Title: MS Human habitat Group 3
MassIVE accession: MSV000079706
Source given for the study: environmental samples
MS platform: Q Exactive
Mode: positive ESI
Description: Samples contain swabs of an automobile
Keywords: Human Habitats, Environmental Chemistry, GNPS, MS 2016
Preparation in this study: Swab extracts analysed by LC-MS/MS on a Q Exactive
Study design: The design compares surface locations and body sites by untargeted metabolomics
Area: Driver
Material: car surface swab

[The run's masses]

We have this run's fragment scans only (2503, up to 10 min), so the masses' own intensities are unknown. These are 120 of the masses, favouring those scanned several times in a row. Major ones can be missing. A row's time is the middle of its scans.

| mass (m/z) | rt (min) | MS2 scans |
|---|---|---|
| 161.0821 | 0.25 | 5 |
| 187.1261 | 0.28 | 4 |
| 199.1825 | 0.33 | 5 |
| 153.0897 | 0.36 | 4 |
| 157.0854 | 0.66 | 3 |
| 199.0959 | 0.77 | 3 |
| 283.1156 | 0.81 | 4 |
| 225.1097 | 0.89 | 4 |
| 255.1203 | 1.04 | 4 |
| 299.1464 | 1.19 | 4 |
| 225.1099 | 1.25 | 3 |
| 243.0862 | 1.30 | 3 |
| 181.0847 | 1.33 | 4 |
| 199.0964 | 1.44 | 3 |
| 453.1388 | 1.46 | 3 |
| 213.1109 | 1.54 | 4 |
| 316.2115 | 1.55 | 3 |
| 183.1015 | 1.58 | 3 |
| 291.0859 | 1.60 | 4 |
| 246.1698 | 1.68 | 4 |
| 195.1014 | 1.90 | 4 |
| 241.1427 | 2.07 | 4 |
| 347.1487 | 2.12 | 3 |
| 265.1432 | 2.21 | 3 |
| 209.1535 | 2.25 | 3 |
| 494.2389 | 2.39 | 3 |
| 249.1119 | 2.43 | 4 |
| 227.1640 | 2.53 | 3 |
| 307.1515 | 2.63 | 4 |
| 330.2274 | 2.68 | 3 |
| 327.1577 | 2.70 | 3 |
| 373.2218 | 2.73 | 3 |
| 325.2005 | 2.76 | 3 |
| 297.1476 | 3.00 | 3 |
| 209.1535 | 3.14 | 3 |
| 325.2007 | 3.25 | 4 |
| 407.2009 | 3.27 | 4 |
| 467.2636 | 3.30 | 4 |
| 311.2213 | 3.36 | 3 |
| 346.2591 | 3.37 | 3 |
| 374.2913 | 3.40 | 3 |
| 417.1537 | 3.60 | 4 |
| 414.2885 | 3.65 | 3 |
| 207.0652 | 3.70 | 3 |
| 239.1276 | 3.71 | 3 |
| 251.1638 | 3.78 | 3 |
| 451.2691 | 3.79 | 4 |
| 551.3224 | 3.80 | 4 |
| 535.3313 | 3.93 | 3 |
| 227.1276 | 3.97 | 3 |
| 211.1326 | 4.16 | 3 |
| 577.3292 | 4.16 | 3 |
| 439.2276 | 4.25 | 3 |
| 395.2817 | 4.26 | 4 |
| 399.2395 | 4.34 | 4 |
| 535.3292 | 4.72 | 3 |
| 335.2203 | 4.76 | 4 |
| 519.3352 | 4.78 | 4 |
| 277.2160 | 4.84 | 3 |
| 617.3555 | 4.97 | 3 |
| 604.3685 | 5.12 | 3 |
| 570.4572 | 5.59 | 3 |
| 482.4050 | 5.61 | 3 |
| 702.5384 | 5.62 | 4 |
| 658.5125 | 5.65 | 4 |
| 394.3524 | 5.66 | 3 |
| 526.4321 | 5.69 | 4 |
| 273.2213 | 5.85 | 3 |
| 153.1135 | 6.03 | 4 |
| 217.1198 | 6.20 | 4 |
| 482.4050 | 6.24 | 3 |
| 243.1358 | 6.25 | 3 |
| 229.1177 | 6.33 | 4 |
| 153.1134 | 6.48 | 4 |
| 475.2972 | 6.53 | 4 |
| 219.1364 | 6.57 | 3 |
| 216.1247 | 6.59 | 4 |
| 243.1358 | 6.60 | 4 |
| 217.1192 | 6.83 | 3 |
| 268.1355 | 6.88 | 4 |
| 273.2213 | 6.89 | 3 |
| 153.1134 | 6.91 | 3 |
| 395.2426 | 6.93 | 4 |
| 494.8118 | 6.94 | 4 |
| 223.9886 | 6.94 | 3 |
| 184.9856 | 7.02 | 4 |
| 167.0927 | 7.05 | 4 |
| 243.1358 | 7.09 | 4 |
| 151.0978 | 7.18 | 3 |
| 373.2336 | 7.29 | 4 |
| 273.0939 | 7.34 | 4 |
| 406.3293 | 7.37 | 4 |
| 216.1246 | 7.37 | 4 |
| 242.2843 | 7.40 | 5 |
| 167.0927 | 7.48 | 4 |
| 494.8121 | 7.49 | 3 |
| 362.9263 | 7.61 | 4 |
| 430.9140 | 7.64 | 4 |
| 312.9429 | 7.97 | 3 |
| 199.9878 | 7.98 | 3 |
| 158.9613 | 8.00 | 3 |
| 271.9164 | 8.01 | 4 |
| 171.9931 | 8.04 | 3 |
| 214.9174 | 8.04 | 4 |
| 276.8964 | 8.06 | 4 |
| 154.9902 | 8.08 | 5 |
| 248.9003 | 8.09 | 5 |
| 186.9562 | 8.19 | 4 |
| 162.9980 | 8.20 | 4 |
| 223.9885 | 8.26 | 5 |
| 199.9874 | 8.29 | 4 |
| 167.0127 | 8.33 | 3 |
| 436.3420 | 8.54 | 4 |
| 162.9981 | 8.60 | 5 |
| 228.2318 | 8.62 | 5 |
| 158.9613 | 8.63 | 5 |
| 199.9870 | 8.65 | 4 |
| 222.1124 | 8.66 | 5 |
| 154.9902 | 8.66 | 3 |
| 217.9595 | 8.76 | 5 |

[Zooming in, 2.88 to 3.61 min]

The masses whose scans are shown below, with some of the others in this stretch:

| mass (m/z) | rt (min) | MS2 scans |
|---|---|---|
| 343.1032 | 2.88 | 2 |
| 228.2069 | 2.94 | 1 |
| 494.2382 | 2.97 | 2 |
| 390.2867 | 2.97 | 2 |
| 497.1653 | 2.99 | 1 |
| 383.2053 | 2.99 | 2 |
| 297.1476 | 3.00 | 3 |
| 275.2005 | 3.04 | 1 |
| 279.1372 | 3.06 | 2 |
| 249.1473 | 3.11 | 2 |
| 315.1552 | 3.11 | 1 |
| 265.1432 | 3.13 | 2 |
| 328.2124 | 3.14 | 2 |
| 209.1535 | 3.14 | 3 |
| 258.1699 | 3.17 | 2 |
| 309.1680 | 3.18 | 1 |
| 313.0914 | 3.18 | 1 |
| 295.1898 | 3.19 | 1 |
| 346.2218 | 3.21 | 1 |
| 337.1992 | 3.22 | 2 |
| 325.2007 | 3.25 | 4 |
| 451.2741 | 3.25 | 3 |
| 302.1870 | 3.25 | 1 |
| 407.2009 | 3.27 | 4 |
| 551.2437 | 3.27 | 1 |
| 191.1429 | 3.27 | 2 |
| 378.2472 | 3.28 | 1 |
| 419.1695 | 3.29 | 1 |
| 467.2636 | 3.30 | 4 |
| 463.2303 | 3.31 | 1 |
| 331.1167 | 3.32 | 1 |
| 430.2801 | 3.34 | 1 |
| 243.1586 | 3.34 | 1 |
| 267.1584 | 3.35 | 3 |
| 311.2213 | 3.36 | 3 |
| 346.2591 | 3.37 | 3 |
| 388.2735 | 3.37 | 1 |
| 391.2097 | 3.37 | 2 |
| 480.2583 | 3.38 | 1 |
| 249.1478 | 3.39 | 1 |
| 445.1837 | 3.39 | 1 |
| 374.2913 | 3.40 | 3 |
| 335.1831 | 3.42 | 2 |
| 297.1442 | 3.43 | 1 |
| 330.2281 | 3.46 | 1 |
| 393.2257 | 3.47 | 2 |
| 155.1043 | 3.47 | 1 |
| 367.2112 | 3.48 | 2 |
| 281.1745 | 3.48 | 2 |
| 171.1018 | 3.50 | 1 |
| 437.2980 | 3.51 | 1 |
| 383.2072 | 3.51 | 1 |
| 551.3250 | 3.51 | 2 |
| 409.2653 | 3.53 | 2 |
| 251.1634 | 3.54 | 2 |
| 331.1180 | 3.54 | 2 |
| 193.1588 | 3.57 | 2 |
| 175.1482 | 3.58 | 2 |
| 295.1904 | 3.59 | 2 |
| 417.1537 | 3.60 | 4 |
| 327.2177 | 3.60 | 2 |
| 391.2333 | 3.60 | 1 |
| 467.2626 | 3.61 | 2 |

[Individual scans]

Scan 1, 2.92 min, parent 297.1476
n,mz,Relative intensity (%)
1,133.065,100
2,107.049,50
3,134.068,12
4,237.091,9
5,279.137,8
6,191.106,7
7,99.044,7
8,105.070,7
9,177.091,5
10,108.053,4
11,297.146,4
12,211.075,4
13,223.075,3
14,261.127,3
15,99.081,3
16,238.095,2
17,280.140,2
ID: The ion is C19H21O3+. Estimated probability 1.00.
Peaks:
- m/z 99.044 C5H7O2+
- m/z 105.070 C8H9+
- m/z 107.049 C7H7O+
- m/z 133.065 C9H9O+
- m/z 177.091 C11H13O2+
- m/z 191.106 C12H15O2+
- m/z 237.091 C16H13O2+ (loss of C3H8O)
- m/z 279.137 C19H19O2+ (loss of H2O)
- m/z 297.146 precursor

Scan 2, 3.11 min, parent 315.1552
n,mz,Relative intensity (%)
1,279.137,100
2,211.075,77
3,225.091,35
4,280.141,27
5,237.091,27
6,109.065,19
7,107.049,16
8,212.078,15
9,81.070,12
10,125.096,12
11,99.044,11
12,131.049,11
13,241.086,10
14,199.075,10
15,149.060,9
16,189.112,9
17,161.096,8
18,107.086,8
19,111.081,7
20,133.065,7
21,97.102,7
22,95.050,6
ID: Best ion formula, uncertain: C17H24NaO4+. Another ion of the same compound would help confirm this.

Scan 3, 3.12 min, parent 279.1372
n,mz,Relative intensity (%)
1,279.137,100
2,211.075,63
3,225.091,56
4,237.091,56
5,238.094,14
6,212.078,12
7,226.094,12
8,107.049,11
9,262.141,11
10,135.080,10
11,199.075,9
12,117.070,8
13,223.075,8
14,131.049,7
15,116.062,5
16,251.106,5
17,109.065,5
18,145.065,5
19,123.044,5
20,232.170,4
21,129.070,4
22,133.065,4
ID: [M+H]+ of C19H18O2; a weak lead is Oc1ccc2cc1Oc1ccc(cc1)CCC=CC=CC2 or something close to it. Estimated probability 0.51.
Peaks:
- m/z 107.049 C7H7O+
- m/z 109.065 C7H9O+
- m/z 117.070 C9H9+
- m/z 123.044 C7H7O2+
- m/z 129.070 C10H9+
- m/z 131.049 C9H7O+
- m/z 133.065 C9H9O+
- m/z 145.065 C10H9O+
- m/z 199.075 C13H11O2+ (loss of C6H8)
- m/z 211.075 C14H11O2+ (loss of C5H8)
- m/z 223.075 C15H11O2+ (loss of C4H8)
- m/z 225.091 C15H13O2+ (loss of C4H6)
- m/z 237.091 C16H13O2+ (loss of C3H6)
- m/z 251.106 C17H15O2+ (loss of C2H4)
- m/z 279.137 precursor
Structure candidates for C19H18O2 [M+H]+, most likely first:
- 38% Oc1ccc2cc1Oc1ccc(cc1)CCC=CC=CC2
- 3% Oc1ccc2cc1-c1cc(ccc1O)CCC=CC=CC2
- 59% none of these

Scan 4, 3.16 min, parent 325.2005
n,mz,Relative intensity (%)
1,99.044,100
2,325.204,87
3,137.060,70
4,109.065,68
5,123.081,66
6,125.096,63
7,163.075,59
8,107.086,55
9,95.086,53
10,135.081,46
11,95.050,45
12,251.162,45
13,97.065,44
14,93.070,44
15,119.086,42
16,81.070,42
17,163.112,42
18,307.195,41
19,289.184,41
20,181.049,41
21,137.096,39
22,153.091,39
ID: Low-mass fragments fit 119.086 C9H11+, 109.065 C7H9O+, 107.086 C8H11+, 99.044 C5H7O2+, 97.065 C6H9O+, 95.086 C7H11+, 95.050 C6H7O+, 93.070 C7H9+, 81.070 C6H9+. No confident formula. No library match.

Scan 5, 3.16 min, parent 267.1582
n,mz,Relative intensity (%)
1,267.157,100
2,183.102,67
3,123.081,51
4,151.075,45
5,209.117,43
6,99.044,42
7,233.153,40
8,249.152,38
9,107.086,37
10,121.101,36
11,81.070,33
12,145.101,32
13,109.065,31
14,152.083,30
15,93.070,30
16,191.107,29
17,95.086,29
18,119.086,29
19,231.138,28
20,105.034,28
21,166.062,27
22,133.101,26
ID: Mass differences fit 2 H2O to 231.138. Low-mass fragments fit 145.101 C11H13+, 119.086 C9H11+, 109.065 C7H9O+, 107.086 C8H11+, 99.044 C5H7O2+, 95.086 C7H11+, 93.070 C7H9+, 81.070 C6H9+. Ranked ion formulas (unconfirmed): C15H23O4+ 0.39. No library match.

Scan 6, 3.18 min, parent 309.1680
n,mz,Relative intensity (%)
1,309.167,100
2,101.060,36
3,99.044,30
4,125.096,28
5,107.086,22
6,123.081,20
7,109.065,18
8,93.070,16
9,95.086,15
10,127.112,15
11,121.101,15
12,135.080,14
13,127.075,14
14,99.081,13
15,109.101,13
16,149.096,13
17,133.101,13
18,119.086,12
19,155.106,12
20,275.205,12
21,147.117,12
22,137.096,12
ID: Low-mass fragments fit 147.117 C11H15+, 137.096 C9H13O+, 127.112 C8H15O+, 127.075 C7H11O2+, 119.086 C9H11+, 109.101 C8H13+, 109.065 C7H9O+, 107.086 C8H11+, 101.060 C5H9O2+, 99.081 C6H11O+, 99.044 C5H7O2+, 95.086 C7H11+, 93.070 C7H9+. No confident formula. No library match.

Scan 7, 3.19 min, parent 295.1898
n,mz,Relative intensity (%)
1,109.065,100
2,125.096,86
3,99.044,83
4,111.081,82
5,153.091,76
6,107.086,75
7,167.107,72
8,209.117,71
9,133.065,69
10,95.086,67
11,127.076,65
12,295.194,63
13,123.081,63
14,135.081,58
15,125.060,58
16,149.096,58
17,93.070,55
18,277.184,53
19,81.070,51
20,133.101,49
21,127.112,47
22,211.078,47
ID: Ion C17H27O4+, likely [M+H]+ of C17H26O4; structure open. Estimated probability 0.88.
Peaks:
- m/z 81.070 C6H9+
- m/z 93.070 C7H9+
- m/z 95.086 C7H11+
- m/z 99.044 C5H7O2+
- m/z 107.086 C8H11+
- m/z 109.065 C7H9O+
- m/z 111.081 C7H11O+
- m/z 125.060 C7H9O2+
- m/z 127.076 C7H11O2+
- m/z 127.112 C8H15O+
- m/z 133.065 C9H9O+
- m/z 153.091 C9H13O2+
- m/z 167.107 C10H15O2+
- m/z 209.117 C12H17O3+ (loss of C5H10O)
- m/z 295.194 precursor

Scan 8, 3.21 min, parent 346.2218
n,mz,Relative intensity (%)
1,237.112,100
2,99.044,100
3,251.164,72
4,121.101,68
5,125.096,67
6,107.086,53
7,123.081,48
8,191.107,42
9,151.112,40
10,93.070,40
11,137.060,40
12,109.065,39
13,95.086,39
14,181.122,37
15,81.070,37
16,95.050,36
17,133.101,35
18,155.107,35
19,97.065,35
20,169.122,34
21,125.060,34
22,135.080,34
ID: The ion is C17H32NO6+. Estimated probability 0.99.
Peaks:
- m/z 81.070 C6H9+
- m/z 93.070 C7H9+
- m/z 95.050 C6H7O+
- m/z 95.086 C7H11+
- m/z 97.065 C6H9O+
- m/z 99.044 C5H7O2+
- m/z 107.086 C8H11+
- m/z 109.065 C7H9O+
- m/z 125.060 C7H9O2+
- m/z 137.060 C8H9O2+
- m/z 151.112 C10H15O+
- m/z 155.107 C9H15O2+
- m/z 169.122 C10H17O2+
- m/z 181.122 C11H17O2+
- m/z 251.164 C15H23O3+

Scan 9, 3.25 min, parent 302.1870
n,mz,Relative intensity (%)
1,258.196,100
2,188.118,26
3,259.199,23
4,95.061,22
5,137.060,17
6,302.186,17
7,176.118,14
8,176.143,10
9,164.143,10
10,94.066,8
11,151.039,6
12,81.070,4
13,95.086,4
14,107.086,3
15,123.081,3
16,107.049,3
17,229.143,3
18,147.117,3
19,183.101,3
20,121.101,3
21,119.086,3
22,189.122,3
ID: Ranked ion formulas (unconfirmed): C17H24N3O2+ 0.55. If right, neutral C17H23N3O2, [M+H]+. Assuming C17H24N3O2+: fragment formulas: 258.196 C16H24N3+, 188.118 C11H14N3+, 176.143 C12H18N+, 176.118 C10H14N3+, 164.143 C11H18N+, 137.060 C8H9O2+, 95.061 C5H7N2+, 94.066 C6H8N+, 81.070 C6H9+. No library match.

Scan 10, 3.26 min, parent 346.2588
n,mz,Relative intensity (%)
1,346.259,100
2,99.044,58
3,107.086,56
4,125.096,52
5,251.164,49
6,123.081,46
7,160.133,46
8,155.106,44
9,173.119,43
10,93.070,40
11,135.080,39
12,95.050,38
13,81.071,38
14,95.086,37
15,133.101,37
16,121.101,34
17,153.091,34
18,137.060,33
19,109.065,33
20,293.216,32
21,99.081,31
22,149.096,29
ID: Best ion formula, uncertain: C18H36NO5+. This scan alone may not settle the call. Estimated probability 0.85.
Peaks:
- m/z 81.071 C6H9+
- m/z 93.070 C7H9+
- m/z 95.050 C6H7O+
- m/z 95.086 C7H11+
- m/z 99.044 C5H7O2+
- m/z 99.081 C6H11O+
- m/z 107.086 C8H11+
- m/z 109.065 C7H9O+
- m/z 137.060 C8H9O2+
- m/z 153.091 C9H13O2+
- m/z 155.106 C9H15O2+
- m/z 160.133 C8H18NO2+
- m/z 173.119 C12H15N+•
- m/z 251.164 C15H23O3+
- m/z 346.259 precursor

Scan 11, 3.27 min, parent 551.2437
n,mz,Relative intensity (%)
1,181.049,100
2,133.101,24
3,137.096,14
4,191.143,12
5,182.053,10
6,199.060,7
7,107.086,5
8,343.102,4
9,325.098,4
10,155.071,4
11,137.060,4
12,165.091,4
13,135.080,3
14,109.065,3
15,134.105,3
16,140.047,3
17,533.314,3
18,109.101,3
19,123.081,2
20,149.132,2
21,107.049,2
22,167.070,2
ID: Low-mass fragments fit 137.096 C9H13O+, 107.086 C8H11+. Ranked ion formulas (unconfirmed): C23H39N2O13+ 0.40. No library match.

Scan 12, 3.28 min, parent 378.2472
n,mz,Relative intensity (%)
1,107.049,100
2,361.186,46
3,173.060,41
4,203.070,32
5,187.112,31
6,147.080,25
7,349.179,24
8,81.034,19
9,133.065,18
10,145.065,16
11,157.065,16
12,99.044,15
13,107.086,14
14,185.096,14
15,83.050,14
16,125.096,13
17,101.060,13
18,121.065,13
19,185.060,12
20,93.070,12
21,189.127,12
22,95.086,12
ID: Low-mass fragments fit 121.065 C8H9O+, 107.086 C8H11+, 107.049 C7H7O+, 101.060 C5H9O2+, 99.044 C5H7O2+, 95.086 C7H11+, 93.070 C7H9+, 83.050 C5H7O+, 81.034 C5H5O+. No confident formula. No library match.

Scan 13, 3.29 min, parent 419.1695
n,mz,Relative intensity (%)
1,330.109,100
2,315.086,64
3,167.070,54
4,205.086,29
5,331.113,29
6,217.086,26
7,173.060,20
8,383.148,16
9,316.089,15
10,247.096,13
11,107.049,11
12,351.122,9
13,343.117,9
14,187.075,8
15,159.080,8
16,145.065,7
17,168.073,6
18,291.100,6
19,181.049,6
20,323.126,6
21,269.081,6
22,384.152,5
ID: Likely syringaresinol, COc1cc(C2OCC3C(c4cc(OC)c(O)c(OC)c4)OCC23)cc(OC)c1O or a close isomer (C22H26O8, [M+H]+). Estimated probability 0.79.
Peaks:
- m/z 107.049 C7H7O+
- m/z 145.065 C10H9O+
- m/z 159.080 C11H11O+
- m/z 167.070 C9H11O3+
- m/z 173.060 C11H9O2+
- m/z 181.049 C9H9O4+
- m/z 187.075 C12H11O2+
- m/z 205.086 C12H13O3+
- m/z 217.086 C13H13O3+
- m/z 247.096 C14H15O4+
- m/z 269.081 C16H13O4+
- m/z 315.086 C17H15O6+
- m/z 330.109 C18H18O6+•
- m/z 343.117 C19H19O6+ (loss of C3H8O2)
- m/z 351.122 C21H19O5+
- m/z 383.148 C22H23O6+ (loss of 2 H2O)
Structure candidates for C22H26O8 [M+H]+, most likely first:
- 33% syringaresinol, COc1cc(C2OCC3C(c4cc(OC)c(O)c(OC)c4)OCC23)cc(OC)c1O
- 67% none of these

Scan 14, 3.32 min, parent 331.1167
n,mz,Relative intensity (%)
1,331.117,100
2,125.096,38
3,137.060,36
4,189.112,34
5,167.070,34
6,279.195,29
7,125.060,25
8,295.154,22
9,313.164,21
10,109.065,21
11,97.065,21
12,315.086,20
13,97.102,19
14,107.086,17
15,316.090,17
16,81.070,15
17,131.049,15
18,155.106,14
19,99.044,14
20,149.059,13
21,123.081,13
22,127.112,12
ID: Best ion formula, uncertain: C18H19O6+. This scan alone may not settle the call. Estimated probability 0.83.
Peaks:
- m/z 81.070 C6H9+
- m/z 97.065 C6H9O+
- m/z 97.102 C7H13+
- m/z 99.044 C5H7O2+
- m/z 107.086 C8H11+
- m/z 109.065 C7H9O+
- m/z 125.060 C7H9O2+
- m/z 131.049 C9H7O+
- m/z 137.060 C8H9O2+
- m/z 149.059 C9H9O2+
- m/z 167.070 C9H11O3+
- m/z 315.086 C17H15O6+ (loss of CH4)
- m/z 331.117 precursor

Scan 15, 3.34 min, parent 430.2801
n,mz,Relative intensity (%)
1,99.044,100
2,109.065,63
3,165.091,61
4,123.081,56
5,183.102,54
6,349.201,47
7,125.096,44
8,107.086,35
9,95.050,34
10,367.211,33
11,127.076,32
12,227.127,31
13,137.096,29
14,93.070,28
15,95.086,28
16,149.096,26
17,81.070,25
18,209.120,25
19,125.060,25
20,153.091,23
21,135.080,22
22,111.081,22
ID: Best ion formula, uncertain: C22H40NO7+. This scan alone may not settle the call. Estimated probability 0.88.
Peaks:
- m/z 81.070 C6H9+
- m/z 93.070 C7H9+
- m/z 95.050 C6H7O+
- m/z 95.086 C7H11+
- m/z 99.044 C5H7O2+
- m/z 107.086 C8H11+
- m/z 109.065 C7H9O+
- m/z 111.081 C7H11O+
- m/z 125.060 C7H9O2+
- m/z 127.076 C7H11O2+
- m/z 137.096 C9H13O+
- m/z 153.091 C9H13O2+
- m/z 165.091 C10H13O2+
- m/z 183.102 C10H15O3+
- m/z 209.120 C15H15N+•
- m/z 227.127 C12H19O4+
- m/z 349.201 C20H29O5+
- m/z 367.211 C20H31O6+

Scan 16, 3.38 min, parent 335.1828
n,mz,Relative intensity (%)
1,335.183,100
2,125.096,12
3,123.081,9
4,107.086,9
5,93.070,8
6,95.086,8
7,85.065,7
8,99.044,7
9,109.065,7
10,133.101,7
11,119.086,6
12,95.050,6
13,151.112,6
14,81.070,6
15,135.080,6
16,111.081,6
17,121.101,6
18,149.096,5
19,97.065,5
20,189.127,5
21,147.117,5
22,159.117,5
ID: Ion C17H28NaO5+, likely [M+Na]+ of C17H28O5; structure open. This scan alone may not settle the call. Estimated probability 0.74.
Peaks:
- m/z 81.070 C6H9+
- m/z 85.065 C5H9O+
- m/z 93.070 C7H9+
- m/z 95.050 C6H7O+
- m/z 95.086 C7H11+
- m/z 97.065 C6H9O+
- m/z 99.044 C5H7O2+
- m/z 107.086 C8H11+
- m/z 109.065 C7H9O+
- m/z 111.081 C7H11O+
- m/z 119.086 C9H11+
- m/z 147.117 C11H15+
- m/z 151.112 C10H15O+
- m/z 159.117 C12H15+
- m/z 189.127 C13H17O+
- m/z 335.183 precursor

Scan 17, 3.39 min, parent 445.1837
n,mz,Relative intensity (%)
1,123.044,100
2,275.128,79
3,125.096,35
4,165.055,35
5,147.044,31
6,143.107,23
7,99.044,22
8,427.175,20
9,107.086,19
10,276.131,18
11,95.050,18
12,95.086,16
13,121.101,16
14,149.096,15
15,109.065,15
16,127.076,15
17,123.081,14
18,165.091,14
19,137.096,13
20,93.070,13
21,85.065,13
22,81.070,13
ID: Mass differences fit H2O to 427.175. Ranked ion formulas (unconfirmed): C24H29O8+ 0.68; C22H30NaO8+ 0.19. Assuming C24H29O8+: fragment formulas: 427.175 C24H27O7+, 275.128 C16H19O4+, 165.091 C10H13O2+, 165.055 C9H9O3+, 147.044 C9H7O2+, 143.107 C8H15O2+, 137.096 C9H13O+, 127.076 C7H11O2+, 123.044 C7H7O2+, 109.065 C7H9O+, 107.086 C8H11+, 99.044 C5H7O2+, 95.086 C7H11+, 95.050 C6H7O+, 93.070 C7H9+, 85.065 C5H9O+, 81.070 C6H9+. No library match.

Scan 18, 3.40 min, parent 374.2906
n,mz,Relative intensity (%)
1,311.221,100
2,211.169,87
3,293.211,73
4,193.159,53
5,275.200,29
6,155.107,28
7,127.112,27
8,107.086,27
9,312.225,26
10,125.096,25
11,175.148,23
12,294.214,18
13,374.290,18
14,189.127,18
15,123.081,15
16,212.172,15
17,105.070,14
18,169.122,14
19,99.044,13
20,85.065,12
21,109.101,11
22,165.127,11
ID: Best ion formula, uncertain: C20H40NO5+. This scan alone may not settle the call. Estimated probability 0.68.
Peaks:
- m/z 85.065 C5H9O+
- m/z 99.044 C5H7O2+
- m/z 105.070 C8H9+
- m/z 107.086 C8H11+
- m/z 109.101 C8H13+
- m/z 127.112 C8H15O+
- m/z 155.107 C9H15O2+
- m/z 165.127 C11H17O+
- m/z 169.122 C10H17O2+
- m/z 175.148 C13H19+
- m/z 189.127 C13H17O+
- m/z 193.159 C13H21O+
- m/z 211.169 C13H23O2+
- m/z 275.200 C18H27O2+
- m/z 293.211 C18H29O3+
- m/z 311.221 C18H31O4+
- m/z 374.290 precursor

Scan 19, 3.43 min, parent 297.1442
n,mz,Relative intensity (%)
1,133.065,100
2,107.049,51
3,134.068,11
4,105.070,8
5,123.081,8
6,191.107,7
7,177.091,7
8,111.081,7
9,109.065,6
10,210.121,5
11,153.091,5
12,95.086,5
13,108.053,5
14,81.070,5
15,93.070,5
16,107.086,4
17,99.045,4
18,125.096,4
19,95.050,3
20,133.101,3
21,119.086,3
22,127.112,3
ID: Ranked ion formulas (unconfirmed): C14H21N2O5+ 0.74. If right, neutral C14H20N2O5, [M+H]+. Assuming C14H21N2O5+: fragment formulas: 191.107 C12H15O2+, 177.091 C11H13O2+, 153.091 C9H13O2+, 133.065 C9H9O+, 111.081 C7H11O+, 109.065 C7H9O+, 107.086 C8H11+, 107.049 C7H7O+, 105.070 C8H9+, 99.045 C5H7O2+, 95.086 C7H11+, 93.070 C7H9+, 81.070 C6H9+. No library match.

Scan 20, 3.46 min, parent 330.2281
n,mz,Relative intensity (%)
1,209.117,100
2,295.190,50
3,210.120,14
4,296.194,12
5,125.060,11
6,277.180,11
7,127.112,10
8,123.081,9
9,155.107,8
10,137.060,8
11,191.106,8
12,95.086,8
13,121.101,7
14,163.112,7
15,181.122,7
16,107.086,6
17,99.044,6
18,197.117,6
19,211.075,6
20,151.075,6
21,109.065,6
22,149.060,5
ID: Elutes with scan 16, and the two masses fit one molecule, C17H28O5, as [M+Na]+ there and [M+NH4]+ here. So this ion is probably C17H32NO5+.

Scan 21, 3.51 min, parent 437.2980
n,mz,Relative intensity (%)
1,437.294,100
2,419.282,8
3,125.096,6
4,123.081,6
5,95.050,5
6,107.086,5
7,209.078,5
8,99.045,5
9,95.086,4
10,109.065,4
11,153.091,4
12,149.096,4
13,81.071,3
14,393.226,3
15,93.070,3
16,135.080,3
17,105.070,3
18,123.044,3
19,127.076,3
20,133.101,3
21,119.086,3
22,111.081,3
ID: Low-mass fragments fit 127.076 C7H11O2+, 119.086 C9H11+, 111.081 C7H11O+, 109.065 C7H9O+, 107.086 C8H11+, 105.070 C8H9+, 99.045 C5H7O2+, 95.086 C7H11+, 95.050 C6H7O+, 93.070 C7H9+, 81.071 C6H9+. No confident formula. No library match.

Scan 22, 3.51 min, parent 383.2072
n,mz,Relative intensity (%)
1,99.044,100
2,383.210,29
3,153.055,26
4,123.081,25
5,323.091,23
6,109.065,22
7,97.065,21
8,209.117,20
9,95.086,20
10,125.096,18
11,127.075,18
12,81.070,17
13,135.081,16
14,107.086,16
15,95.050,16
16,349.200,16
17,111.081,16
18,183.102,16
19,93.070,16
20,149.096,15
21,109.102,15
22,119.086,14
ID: Best ion formula, uncertain: C20H31O7+. Another ion of the same compound would help confirm this. Estimated probability 0.68.
Peaks:
- m/z 81.070 C6H9+
- m/z 93.070 C7H9+
- m/z 95.050 C6H7O+
- m/z 95.086 C7H11+
- m/z 97.065 C6H9O+
- m/z 99.044 C5H7O2+
- m/z 107.086 C8H11+
- m/z 109.065 C7H9O+
- m/z 109.102 C8H13+
- m/z 111.081 C7H11O+
- m/z 119.086 C9H11+
- m/z 127.075 C7H11O2+
- m/z 153.055 C8H9O3+
- m/z 183.102 C10H15O3+
- m/z 209.117 C12H17O3+
- m/z 383.210 precursor

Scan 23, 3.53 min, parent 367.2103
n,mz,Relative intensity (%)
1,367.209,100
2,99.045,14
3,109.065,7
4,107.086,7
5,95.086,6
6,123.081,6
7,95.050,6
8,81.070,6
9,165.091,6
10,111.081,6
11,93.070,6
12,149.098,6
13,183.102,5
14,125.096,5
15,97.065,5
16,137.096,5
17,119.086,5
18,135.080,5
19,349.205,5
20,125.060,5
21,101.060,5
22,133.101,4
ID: Low-mass fragments fit 137.096 C9H13O+, 125.060 C7H9O2+, 119.086 C9H11+, 111.081 C7H11O+, 109.065 C7H9O+, 107.086 C8H11+, 101.060 C5H9O2+, 99.045 C5H7O2+, 97.065 C6H9O+, 95.086 C7H11+, 95.050 C6H7O+, 93.070 C7H9+, 81.070 C6H9+. Ranked ion formulas (unconfirmed): C20H31O6+ 0.38. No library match. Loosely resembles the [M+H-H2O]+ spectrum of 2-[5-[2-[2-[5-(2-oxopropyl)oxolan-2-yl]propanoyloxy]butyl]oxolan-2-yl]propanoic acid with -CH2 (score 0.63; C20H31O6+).

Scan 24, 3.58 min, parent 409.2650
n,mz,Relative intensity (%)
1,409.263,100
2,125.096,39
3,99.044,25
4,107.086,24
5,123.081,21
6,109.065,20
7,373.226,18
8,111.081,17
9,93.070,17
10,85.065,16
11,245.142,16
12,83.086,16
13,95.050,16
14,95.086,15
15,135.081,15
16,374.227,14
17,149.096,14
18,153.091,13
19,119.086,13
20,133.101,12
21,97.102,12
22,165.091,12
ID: Low-mass fragments fit 119.086 C9H11+, 111.081 C7H11O+, 109.065 C7H9O+, 107.086 C8H11+, 99.044 C5H7O2+, 97.102 C7H13+, 95.086 C7H11+, 95.050 C6H7O+, 93.070 C7H9+, 85.065 C5H9O+, 83.086 C6H11+. No confident formula. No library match.

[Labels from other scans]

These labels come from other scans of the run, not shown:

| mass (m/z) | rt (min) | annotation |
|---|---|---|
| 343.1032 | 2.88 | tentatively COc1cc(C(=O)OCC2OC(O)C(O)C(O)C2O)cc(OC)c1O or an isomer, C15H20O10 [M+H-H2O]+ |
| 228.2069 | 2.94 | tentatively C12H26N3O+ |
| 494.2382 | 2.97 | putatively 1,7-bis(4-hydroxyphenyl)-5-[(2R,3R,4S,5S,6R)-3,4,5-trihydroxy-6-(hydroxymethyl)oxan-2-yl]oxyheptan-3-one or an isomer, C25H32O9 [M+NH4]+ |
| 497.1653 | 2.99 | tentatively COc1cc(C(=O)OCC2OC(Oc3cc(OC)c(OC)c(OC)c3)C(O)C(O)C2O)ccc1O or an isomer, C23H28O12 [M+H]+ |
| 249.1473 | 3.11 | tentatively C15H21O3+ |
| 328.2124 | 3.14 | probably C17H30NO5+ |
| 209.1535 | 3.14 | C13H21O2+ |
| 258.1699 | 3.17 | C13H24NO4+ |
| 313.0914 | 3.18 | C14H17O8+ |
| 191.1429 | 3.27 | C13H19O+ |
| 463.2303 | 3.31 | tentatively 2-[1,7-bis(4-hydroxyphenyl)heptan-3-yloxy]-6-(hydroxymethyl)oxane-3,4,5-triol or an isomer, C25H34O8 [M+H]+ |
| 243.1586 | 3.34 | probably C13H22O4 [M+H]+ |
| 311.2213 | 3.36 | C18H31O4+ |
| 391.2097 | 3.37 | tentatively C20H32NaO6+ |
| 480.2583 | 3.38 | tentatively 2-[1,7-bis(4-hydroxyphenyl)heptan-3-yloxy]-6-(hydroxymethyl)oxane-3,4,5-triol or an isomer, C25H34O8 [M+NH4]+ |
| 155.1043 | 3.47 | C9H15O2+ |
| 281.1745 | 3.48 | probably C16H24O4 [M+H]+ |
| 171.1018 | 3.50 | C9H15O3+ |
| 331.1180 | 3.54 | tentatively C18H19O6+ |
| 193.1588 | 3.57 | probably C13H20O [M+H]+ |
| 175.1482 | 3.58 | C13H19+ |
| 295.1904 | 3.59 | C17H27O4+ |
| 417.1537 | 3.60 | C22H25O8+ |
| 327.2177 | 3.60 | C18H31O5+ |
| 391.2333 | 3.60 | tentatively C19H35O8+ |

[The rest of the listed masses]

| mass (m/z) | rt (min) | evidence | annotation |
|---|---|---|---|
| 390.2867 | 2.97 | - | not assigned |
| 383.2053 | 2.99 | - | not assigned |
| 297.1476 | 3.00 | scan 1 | C19H21O3+ |
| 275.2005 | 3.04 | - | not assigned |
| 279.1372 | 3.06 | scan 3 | tentatively Oc1ccc2cc1Oc1ccc(cc1)CCC=CC=CC2 or an isomer, C19H18O2 [M+H]+ |
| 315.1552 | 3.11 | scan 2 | tentatively C17H24NaO4+ |
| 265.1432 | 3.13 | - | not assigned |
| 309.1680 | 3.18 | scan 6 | not assigned |
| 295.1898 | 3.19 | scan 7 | probably C17H26O4 [M+H]+ |
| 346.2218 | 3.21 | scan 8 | C17H32NO6+ |
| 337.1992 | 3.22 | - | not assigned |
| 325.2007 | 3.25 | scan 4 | not assigned |
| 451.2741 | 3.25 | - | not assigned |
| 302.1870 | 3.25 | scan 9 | not assigned |
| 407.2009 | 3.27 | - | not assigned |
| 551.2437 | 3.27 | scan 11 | not assigned |
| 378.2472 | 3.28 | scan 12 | not assigned |
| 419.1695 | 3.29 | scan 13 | likely syringaresinol or an isomer, C22H26O8 [M+H]+ |
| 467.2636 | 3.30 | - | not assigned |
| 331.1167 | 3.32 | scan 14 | tentatively C18H19O6+ |
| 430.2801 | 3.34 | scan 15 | tentatively C22H40NO7+ |
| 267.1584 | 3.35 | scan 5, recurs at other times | not assigned (perhaps background, or a peak's tail) |
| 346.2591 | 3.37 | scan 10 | tentatively C18H36NO5+ |
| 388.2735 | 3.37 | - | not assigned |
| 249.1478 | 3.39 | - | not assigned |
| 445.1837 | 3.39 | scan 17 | not assigned |
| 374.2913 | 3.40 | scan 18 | tentatively C20H40NO5+ |
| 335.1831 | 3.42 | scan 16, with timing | probably [M+Na]+ of the molecule that gives 330.2281 (C17H28O5) |
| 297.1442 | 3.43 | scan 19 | not assigned |
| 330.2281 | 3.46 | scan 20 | probably C17H28O5 [M+NH4]+ (the spectrum may be mixed) |
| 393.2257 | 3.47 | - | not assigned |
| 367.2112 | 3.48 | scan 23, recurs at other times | not assigned (perhaps background, or a peak's tail) |
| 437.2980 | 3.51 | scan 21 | not assigned |
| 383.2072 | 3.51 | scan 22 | tentatively C20H31O7+ |
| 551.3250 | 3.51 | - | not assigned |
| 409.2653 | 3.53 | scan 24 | not assigned |
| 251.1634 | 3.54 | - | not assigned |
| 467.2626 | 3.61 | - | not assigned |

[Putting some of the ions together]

- At 3.46 min, 2 masses probably come from one molecule, C17H28O5: 330.2281 [M+NH4]+ and 335.1831 [M+Na]+.